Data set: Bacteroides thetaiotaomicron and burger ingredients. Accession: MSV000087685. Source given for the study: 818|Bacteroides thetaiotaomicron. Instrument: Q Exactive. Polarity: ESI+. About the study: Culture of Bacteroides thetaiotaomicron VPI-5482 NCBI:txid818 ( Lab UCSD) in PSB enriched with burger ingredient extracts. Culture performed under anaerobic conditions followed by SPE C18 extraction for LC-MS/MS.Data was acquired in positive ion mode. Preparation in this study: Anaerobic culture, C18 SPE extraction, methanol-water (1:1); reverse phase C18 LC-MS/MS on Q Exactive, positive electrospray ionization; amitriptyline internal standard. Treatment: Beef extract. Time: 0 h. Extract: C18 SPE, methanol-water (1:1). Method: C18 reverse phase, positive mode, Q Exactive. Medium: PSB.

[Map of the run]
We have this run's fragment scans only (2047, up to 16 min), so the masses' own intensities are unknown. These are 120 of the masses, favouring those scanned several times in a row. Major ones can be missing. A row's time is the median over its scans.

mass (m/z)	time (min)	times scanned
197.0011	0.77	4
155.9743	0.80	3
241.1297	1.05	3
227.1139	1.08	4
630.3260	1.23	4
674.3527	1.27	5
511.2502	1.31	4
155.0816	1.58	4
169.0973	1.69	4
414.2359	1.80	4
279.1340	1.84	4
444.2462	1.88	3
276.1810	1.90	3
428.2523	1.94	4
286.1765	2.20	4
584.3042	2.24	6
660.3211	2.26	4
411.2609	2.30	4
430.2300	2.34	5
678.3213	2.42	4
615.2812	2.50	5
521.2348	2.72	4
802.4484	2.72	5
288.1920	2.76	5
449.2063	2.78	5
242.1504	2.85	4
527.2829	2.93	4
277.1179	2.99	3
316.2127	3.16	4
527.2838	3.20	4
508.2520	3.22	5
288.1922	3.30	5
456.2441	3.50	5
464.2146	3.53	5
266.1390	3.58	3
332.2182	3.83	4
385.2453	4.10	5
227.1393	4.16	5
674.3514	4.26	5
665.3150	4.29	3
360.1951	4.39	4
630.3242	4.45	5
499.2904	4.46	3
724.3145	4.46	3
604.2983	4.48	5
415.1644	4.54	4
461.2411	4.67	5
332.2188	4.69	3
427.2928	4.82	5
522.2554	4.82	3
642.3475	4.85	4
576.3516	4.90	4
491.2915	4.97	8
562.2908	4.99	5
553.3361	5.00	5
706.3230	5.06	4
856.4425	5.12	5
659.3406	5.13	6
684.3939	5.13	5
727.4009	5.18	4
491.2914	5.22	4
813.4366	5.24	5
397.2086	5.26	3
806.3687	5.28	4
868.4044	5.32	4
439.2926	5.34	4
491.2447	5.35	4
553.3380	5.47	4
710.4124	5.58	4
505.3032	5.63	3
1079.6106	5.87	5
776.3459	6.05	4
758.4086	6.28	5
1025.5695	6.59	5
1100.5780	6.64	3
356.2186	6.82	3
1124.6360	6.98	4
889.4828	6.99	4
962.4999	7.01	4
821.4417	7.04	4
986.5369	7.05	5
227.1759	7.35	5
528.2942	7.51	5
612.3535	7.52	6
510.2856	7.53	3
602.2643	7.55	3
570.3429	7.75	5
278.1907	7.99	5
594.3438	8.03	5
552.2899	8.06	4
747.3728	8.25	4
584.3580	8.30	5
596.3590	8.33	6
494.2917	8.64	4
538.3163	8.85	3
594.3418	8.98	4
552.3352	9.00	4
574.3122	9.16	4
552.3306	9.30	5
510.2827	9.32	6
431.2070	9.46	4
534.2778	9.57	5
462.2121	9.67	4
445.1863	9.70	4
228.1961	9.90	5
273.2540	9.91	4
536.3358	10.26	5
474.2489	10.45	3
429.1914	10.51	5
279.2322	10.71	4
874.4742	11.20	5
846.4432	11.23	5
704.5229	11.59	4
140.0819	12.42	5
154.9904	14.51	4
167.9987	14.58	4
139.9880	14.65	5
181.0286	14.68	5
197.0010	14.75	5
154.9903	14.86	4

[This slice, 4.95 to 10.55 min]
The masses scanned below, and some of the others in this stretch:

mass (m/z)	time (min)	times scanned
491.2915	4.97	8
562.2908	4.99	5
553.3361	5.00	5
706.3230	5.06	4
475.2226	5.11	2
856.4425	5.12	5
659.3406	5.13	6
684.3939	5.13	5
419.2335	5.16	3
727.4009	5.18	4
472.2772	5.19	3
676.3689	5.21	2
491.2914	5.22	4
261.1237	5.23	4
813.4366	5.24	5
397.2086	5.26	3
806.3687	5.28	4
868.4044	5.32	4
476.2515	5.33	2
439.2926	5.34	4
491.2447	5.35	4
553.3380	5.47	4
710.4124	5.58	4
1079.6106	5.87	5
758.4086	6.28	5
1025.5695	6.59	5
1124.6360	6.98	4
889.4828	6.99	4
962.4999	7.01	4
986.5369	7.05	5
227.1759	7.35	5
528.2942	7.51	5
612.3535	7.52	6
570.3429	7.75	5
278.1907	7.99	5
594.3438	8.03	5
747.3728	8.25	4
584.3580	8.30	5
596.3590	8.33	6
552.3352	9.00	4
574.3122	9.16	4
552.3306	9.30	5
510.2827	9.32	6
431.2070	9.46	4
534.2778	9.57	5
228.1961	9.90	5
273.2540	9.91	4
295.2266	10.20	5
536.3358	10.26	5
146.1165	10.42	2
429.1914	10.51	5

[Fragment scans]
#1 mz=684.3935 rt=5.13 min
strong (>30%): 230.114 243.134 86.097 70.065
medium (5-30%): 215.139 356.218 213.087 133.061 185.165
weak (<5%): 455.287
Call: C31H54N7O10+; most likely C31H53N7O10 as [M+H]+. No structure assigned. Confidence 0.98. Class: Carboxylic acids and derivatives.
Annotated peaks:
  70.065 C4H8N+
  86.097 C5H12N+
  133.061 C4H9N2O3+
  185.165 C10H21N2O+
  213.087 C9H13N2O4+
  215.139 C10H19N2O3+
  230.114 C9H16N3O4+
  243.134 C11H19N2O4+

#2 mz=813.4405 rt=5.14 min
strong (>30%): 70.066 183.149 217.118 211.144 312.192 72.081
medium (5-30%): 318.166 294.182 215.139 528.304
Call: C36H61N8O13+; most likely C36H60N8O13 as [M+H]+. No structure assigned. Confidence 0.98.
Annotated peaks:
  70.066 C4H8N+
  72.081 C4H10N+
  183.149 C10H19N2O+
  211.144 C11H19N2O2+
  215.139 C10H19N2O3+
  217.118 C9H17N2O4+
  294.182 C15H24N3O3+
  312.192 C15H26N3O4+
  318.166 C13H24N3O6+

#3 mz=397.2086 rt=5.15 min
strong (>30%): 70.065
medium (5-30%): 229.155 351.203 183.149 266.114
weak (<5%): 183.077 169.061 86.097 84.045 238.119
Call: C18H29N4O6+; most likely C18H28N4O6 as [M+H]+. No structure assigned. Confidence 0.91. Class: Polypeptides.
Ranked candidates for C18H28N4O6 [M+H]+:
  CCC(C)C(NC(=O)C1CCCN1C(=O)CNC(=O)C1CCC(=O)N1)C(=O)O (in silico) (11%)
  CC(C)CC(NC(=O)C1CCCN1C(=O)CNC(=O)C1CCC(=O)N1)C(=O)O (in silico) (3%)
  other (86%)
Annotated peaks:
  70.065 C4H8N+
  183.149 C10H19N2O+
  229.155 C11H21N2O3+
  266.114 C12H16N3O4+
  351.203 C17H27N4O4+

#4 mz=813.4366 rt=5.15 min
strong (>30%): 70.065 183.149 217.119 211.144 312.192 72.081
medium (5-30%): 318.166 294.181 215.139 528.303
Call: C36H61N8O13+; most likely C36H60N8O13 as [M+H]+. No structure assigned. Confidence 0.98.
Annotated peaks:
  70.065 C4H8N+
  72.081 C4H10N+
  183.149 C10H19N2O+
  211.144 C11H19N2O2+
  215.139 C10H19N2O3+
  217.119 C9H17N2O4+
  294.181 C15H24N3O3+
  312.192 C15H26N3O4+
  318.166 C13H24N3O6+

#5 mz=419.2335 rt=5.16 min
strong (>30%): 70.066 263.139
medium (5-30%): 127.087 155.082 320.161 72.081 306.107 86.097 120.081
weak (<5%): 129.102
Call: Level 4: C26H30N2O3 | [M+H]+.
Annotated peaks:
  70.066 C4H8N+
  72.081 C4H10N+
  86.097 C5H12N+
  120.081 C8H10N+
  127.087 C6H11N2O+
  129.102 C6H13N2O+
  155.082 C7H11N2O2+
  263.139 C14H19N2O3+

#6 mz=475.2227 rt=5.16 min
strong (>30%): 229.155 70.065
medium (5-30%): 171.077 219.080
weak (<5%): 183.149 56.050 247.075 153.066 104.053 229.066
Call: Ion formula C20H35N4O7S+; adduct and structure open. Confidence 1.00.
Annotated peaks:
  70.065 C4H8N+
  171.077 C7H11N2O3+
  183.149 C10H19N2O+
  229.155 C11H21N2O3+

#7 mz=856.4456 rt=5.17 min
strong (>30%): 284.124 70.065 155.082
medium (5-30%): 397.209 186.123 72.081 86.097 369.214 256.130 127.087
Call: C37H62N9O14+; most likely C37H61N9O14 as [M+H]+. No structure assigned. Confidence 0.96.
Annotated peaks:
  70.065 C4H8N+
  72.081 C4H10N+
  86.097 C5H12N+
  127.087 C6H11N2O+
  155.082 C7H11N2O2+
  186.123 C8H16N3O2+
  256.130 C11H18N3O4+
  284.124 C12H18N3O5+

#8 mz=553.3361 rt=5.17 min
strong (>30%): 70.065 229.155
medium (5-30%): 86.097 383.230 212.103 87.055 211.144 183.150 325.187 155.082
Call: C26H45N6O7+; most likely C26H44N6O7 as [M+H]+. No structure assigned. Confidence 0.98.
Annotated peaks:
  70.065 C4H8N+
  86.097 C5H12N+
  87.055 C3H7N2O+
  155.082 C7H11N2O2+
  183.150 C10H19N2O+
  211.144 C11H19N2O2+
  212.103 C9H14N3O3+
  229.155 C11H21N2O3+
  325.187 C15H25N4O4+
  383.230 C18H31N4O5+

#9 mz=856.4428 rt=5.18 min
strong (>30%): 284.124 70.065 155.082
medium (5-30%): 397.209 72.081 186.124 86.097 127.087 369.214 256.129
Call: C37H62N9O14+; most likely C37H61N9O14 as [M+H]+. No structure assigned. Confidence 0.96.
Annotated peaks:
  70.065 C4H8N+
  72.081 C4H10N+
  86.097 C5H12N+
  127.087 C6H11N2O+
  155.082 C7H11N2O2+
  186.124 C8H16N3O2+
  256.129 C11H18N3O4+
  284.124 C12H18N3O5+

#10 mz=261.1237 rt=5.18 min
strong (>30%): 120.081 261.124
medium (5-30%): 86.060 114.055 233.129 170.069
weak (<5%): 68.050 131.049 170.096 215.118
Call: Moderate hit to cyclo(Phe-4-Hyp), c1cccc(CC2NC(=O)C3CC(O)CN3C2=O)c1; C14H16N2O3 as [M+H]+. The formula is firmer than the structure. Ambiguous: cyclo(-L-Phe-D-6-Hyp) (O=C1C(Cc2ccccc2)NC(=O)C2(O)CCCN12) fits too.
Annotated peaks:
  114.055 C5H8NO2+
  120.081 C8H10N+
  131.049 C9H7O+
  215.118 C13H15N2O+
  233.129 C13H17N2O2+
  261.124 precursor

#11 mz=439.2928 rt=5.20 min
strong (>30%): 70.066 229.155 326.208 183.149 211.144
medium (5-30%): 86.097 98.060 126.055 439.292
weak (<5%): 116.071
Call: C22H39N4O5+; most likely C22H38N4O5 as [M+H]+. No structure assigned. Confidence 1.00.
Ranked candidates for C22H38N4O5 [M+H]+:
  CC(C)CC(N)C(=O)N1CCCC1C(=O)N1CCCC1C(=O)NC(CC(C)C)C(=O)O (4%)
  CCC(C)C(NC(=O)C1CCCN1C(=O)C1CCCN1C(=O)C(N)CC(C)C)C(=O)O (in silico) (4%)
  CCC(C)C(N)C(=O)N1CCCC1C(=O)N1CCCC1C(=O)NC(C(=O)O)C(C)CC (in silico) (3%)
  CCC(C)C(N)C(=O)N1CCCC1C(=O)N1CCCC1C(=O)NC(CC(C)C)C(=O)O (in silico) (3%)
  other (86%)
Annotated peaks:
  70.066 C4H8N+
  86.097 C5H12N+
  98.060 C5H8NO+
  116.071 C5H10NO2+
  126.055 C6H8NO2+
  183.149 C10H19N2O+
  211.144 C11H19N2O2+
  229.155 C11H21N2O3+
  326.208 C16H28N3O4+
  439.292 precursor

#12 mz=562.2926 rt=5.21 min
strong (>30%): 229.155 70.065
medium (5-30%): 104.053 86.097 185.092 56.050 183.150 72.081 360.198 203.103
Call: C24H44N5O8S+; most likely C24H43N5O8S as [M+H]+. No structure assigned. Confidence 0.94.
Ranked candidates for C24H43N5O8S [M+H]+:
  CSCCC(NC(=O)C(NC(=O)C(N)C(C)O)C(C)O)C(=O)N1CCCC1C(=O)NC(CC(C)C)C(=O)O (in silico) (7%)
  CCC(C)C(NC(=O)C1CCCN1C(=O)C(CCSC)NC(=O)C(NC(=O)C(N)C(C)O)C(C)O)C(=O)O (in silico) (5%)
  other (88%)
Annotated peaks:
  56.050 C3H6N+
  70.065 C4H8N+
  72.081 C4H10N+
  86.097 C5H12N+
  104.053 C4H10NS+
  183.150 C10H19N2O+
  185.092 C8H13N2O3+
  203.103 C8H15N2O4+
  229.155 C11H21N2O3+

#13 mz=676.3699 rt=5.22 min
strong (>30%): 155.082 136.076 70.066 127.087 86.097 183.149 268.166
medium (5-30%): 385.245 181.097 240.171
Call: C32H50N7O9+; most likely C32H49N7O9 as [M+H]+. No structure assigned. Confidence 0.91.
Annotated peaks:
  70.066 C4H8N+
  86.097 C5H12N+
  127.087 C6H11N2O+
  136.076 C8H10NO+
  155.082 C7H11N2O2+
  181.097 C9H13N2O2+
  183.149 C10H19N2O+
  240.171 C12H22N3O2+
  268.166 C13H22N3O3+

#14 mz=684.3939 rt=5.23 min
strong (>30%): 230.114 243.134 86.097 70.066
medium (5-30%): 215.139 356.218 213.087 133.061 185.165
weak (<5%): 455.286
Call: C31H54N7O10+; most likely C31H53N7O10 as [M+H]+. No structure assigned. Confidence 0.98.
Annotated peaks:
  70.066 C4H8N+
  86.097 C5H12N+
  133.061 C4H9N2O3+
  185.165 C10H21N2O+
  213.087 C9H13N2O4+
  215.139 C10H19N2O3+
  230.114 C9H16N3O4+
  243.134 C11H19N2O4+

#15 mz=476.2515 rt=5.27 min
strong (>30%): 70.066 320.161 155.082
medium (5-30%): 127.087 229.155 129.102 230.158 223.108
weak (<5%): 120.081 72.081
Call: C23H34N5O6+; most likely C23H33N5O6 as [M+H]+. No structure assigned. Confidence 1.00. Class: Polypeptides.
Ranked candidates for C23H33N5O6 [M+H]+:
  CC(C)C(NC(=O)CN)C(=O)N1CCCC1C(=O)NCC(=O)NC(Cc1ccccc1)C(=O)O (in silico) (18%)
  other (82%)
Annotated peaks:
  70.066 C4H8N+
  120.081 C8H10N+
  127.087 C6H11N2O+
  129.102 C6H13N2O+
  155.082 C7H11N2O2+
  223.108 C11H15N2O3+
  229.155 C11H21N2O3+
  320.161 C16H22N3O4+

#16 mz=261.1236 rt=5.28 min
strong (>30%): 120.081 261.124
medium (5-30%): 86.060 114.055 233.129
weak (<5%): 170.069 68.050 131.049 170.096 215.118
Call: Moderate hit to cyclo(Phe-4-Hyp), O=C1NC(Cc2ccccc2)C(=O)N2CC(O)CC12; C14H16N2O3 as [M+H]+. The formula is firmer than the structure. Ambiguous: cyclo(-L-Phe-D-6-Hyp) (O=C1C(Cc2ccccc2)NC(=O)C2(O)CCCN12) fits too.
Annotated peaks:
  114.055 C5H8NO2+
  120.081 C8H10N+
  131.049 C9H7O+
  215.118 C13H15N2O+
  233.129 C13H17N2O2+
  261.124 precursor

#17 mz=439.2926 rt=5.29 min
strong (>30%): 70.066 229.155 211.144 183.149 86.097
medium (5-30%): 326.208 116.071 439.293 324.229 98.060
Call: C22H39N4O5+; most likely C22H38N4O5 as [M+H]+. No structure assigned. Confidence 1.00.
Ranked candidates for C22H38N4O5 [M+H]+:
  CC(C)CC(N)C(=O)N1CCCC1C(=O)N1CCCC1C(=O)NC(CC(C)C)C(=O)O (4%)
  CCC(C)C(NC(=O)C1CCCN1C(=O)C1CCCN1C(=O)C(N)CC(C)C)C(=O)O (in silico) (4%)
  CCC(C)C(N)C(=O)N1CCCC1C(=O)N1CCCC1C(=O)NC(C(=O)O)C(C)CC (in silico) (3%)
  CCC(C)C(N)C(=O)N1CCCC1C(=O)N1CCCC1C(=O)NC(CC(C)C)C(=O)O (in silico) (3%)
  other (86%)
Annotated peaks:
  70.066 C4H8N+
  86.097 C5H12N+
  98.060 C5H8NO+
  116.071 C5H10NO2+
  183.149 C10H19N2O+
  211.144 C11H19N2O2+
  229.155 C11H21N2O3+
  324.229 C17H30N3O3+
  326.208 C16H28N3O4+
  439.293 precursor

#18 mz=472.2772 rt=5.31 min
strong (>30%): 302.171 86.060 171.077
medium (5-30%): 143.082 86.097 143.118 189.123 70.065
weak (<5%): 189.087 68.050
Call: C21H38N5O7+; most likely C21H37N5O7 as [M+H]+. No structure assigned. Confidence 0.97.
Annotated peaks:
  70.065 C4H8N+
  86.060 C4H8NO+
  86.097 C5H12N+
  143.082 C6H11N2O2+
  143.118 C7H15N2O+
  171.077 C7H11N2O3+
  189.123 C8H17N2O3+
  302.171 C13H24N3O5+

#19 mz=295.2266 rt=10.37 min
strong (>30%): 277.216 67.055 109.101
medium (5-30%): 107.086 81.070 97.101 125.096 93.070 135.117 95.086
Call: Ion formula C18H31O3+; adduct and structure open. Confidence 1.00.
Annotated peaks:
  67.055 C5H7+
  81.070 C6H9+
  93.070 C7H9+
  95.086 C7H11+
  97.101 C7H13+
  107.086 C8H11+
  109.101 C8H13+
  125.096 C8H13O+
  135.117 C10H15+
  277.216 C18H29O2+

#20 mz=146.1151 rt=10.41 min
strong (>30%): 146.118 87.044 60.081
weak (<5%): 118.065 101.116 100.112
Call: Ion formula C7H16NO2+; adduct and structure open. Confidence 0.92.
Annotated peaks:
  60.081 C3H10N+
  87.044 C4H7O2+
  146.118 precursor

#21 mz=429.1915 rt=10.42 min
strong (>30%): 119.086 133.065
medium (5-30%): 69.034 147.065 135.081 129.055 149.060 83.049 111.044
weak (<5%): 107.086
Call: Ion formula C24H29O7+; adduct and structure open. Confidence 0.94.
Annotated peaks:
  69.034 C4H5O+
  83.049 C5H7O+
  107.086 C8H11+
  111.044 C6H7O2+
  119.086 C9H11+
  129.055 C6H9O3+
  133.065 C9H9O+
  135.081 C9H11O+
  147.065 C6H11O4+
  149.060 C9H9O2+

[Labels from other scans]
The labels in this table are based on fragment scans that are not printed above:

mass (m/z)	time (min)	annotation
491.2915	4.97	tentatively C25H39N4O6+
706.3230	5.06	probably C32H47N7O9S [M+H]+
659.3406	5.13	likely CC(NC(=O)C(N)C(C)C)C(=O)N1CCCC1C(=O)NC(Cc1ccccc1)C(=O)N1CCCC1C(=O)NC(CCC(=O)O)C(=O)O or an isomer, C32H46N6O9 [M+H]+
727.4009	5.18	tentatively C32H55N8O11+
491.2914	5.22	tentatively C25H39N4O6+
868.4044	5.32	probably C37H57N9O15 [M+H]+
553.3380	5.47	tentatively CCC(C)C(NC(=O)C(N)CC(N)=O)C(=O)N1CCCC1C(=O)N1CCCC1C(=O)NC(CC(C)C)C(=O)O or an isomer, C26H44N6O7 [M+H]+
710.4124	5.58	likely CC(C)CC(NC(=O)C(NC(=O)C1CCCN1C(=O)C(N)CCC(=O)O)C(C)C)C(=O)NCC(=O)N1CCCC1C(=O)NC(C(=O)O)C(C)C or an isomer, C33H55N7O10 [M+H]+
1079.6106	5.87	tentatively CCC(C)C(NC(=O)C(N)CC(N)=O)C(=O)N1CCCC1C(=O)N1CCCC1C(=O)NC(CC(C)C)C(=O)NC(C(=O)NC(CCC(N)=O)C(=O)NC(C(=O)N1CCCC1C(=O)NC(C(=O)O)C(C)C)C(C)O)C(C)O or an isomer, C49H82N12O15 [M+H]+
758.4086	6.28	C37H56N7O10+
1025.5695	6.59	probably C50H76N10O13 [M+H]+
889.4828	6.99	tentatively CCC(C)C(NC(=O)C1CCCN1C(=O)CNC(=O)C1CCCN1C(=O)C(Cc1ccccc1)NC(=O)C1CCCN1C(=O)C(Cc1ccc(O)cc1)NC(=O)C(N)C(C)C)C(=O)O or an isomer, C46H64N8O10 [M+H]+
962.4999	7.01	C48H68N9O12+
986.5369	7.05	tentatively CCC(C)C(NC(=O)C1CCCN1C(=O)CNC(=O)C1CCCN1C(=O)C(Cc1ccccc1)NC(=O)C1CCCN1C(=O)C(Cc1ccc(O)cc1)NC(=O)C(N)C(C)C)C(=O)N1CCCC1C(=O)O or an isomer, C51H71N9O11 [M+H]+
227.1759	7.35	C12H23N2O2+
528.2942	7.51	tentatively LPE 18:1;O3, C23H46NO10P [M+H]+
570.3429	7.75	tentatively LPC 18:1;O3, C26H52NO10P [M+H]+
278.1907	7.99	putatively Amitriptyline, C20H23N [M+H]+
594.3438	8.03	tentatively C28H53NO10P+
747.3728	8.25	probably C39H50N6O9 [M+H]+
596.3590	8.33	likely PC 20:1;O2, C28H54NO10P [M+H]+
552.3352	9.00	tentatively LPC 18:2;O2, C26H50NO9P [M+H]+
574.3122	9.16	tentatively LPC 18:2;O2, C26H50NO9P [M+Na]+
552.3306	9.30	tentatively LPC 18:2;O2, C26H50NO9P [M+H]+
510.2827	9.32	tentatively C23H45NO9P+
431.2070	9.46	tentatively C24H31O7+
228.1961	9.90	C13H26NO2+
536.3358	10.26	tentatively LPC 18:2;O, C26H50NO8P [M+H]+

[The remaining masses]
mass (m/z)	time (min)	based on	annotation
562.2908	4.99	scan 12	probably C24H43N5O8S [M+H]+
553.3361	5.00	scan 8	probably C26H44N6O7 [M+H]+
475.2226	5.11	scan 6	C20H35N4O7S+
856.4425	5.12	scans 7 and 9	probably C37H61N9O14 [M+H]+
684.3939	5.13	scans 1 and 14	probably C31H53N7O10 [M+H]+
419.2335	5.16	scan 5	probably C26H30N2O3 [M+H]+
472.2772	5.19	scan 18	probably C21H37N5O7 [M+H]+
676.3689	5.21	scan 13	probably C32H49N7O9 [M+H]+
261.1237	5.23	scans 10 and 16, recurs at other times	tentatively cyclo(Phe-4-Hyp) or an isomer, C14H16N2O3 [M+H]+ (perhaps background, or a peak's tail)
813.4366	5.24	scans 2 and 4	probably C36H60N8O13 [M+H]+
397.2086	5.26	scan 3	probably C18H28N4O6 [M+H]+
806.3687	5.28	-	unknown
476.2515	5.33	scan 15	probably C23H33N5O6 [M+H]+
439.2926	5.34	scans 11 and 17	probably C22H38N4O5 [M+H]+
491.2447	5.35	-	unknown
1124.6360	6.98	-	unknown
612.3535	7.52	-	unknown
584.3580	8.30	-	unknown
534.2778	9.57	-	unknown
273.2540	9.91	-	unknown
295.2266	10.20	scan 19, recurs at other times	C18H31O3+ (perhaps background, or a peak's tail)
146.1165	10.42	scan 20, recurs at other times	C7H16NO2+ (perhaps background, or a peak's tail)
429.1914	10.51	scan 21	C24H29O7+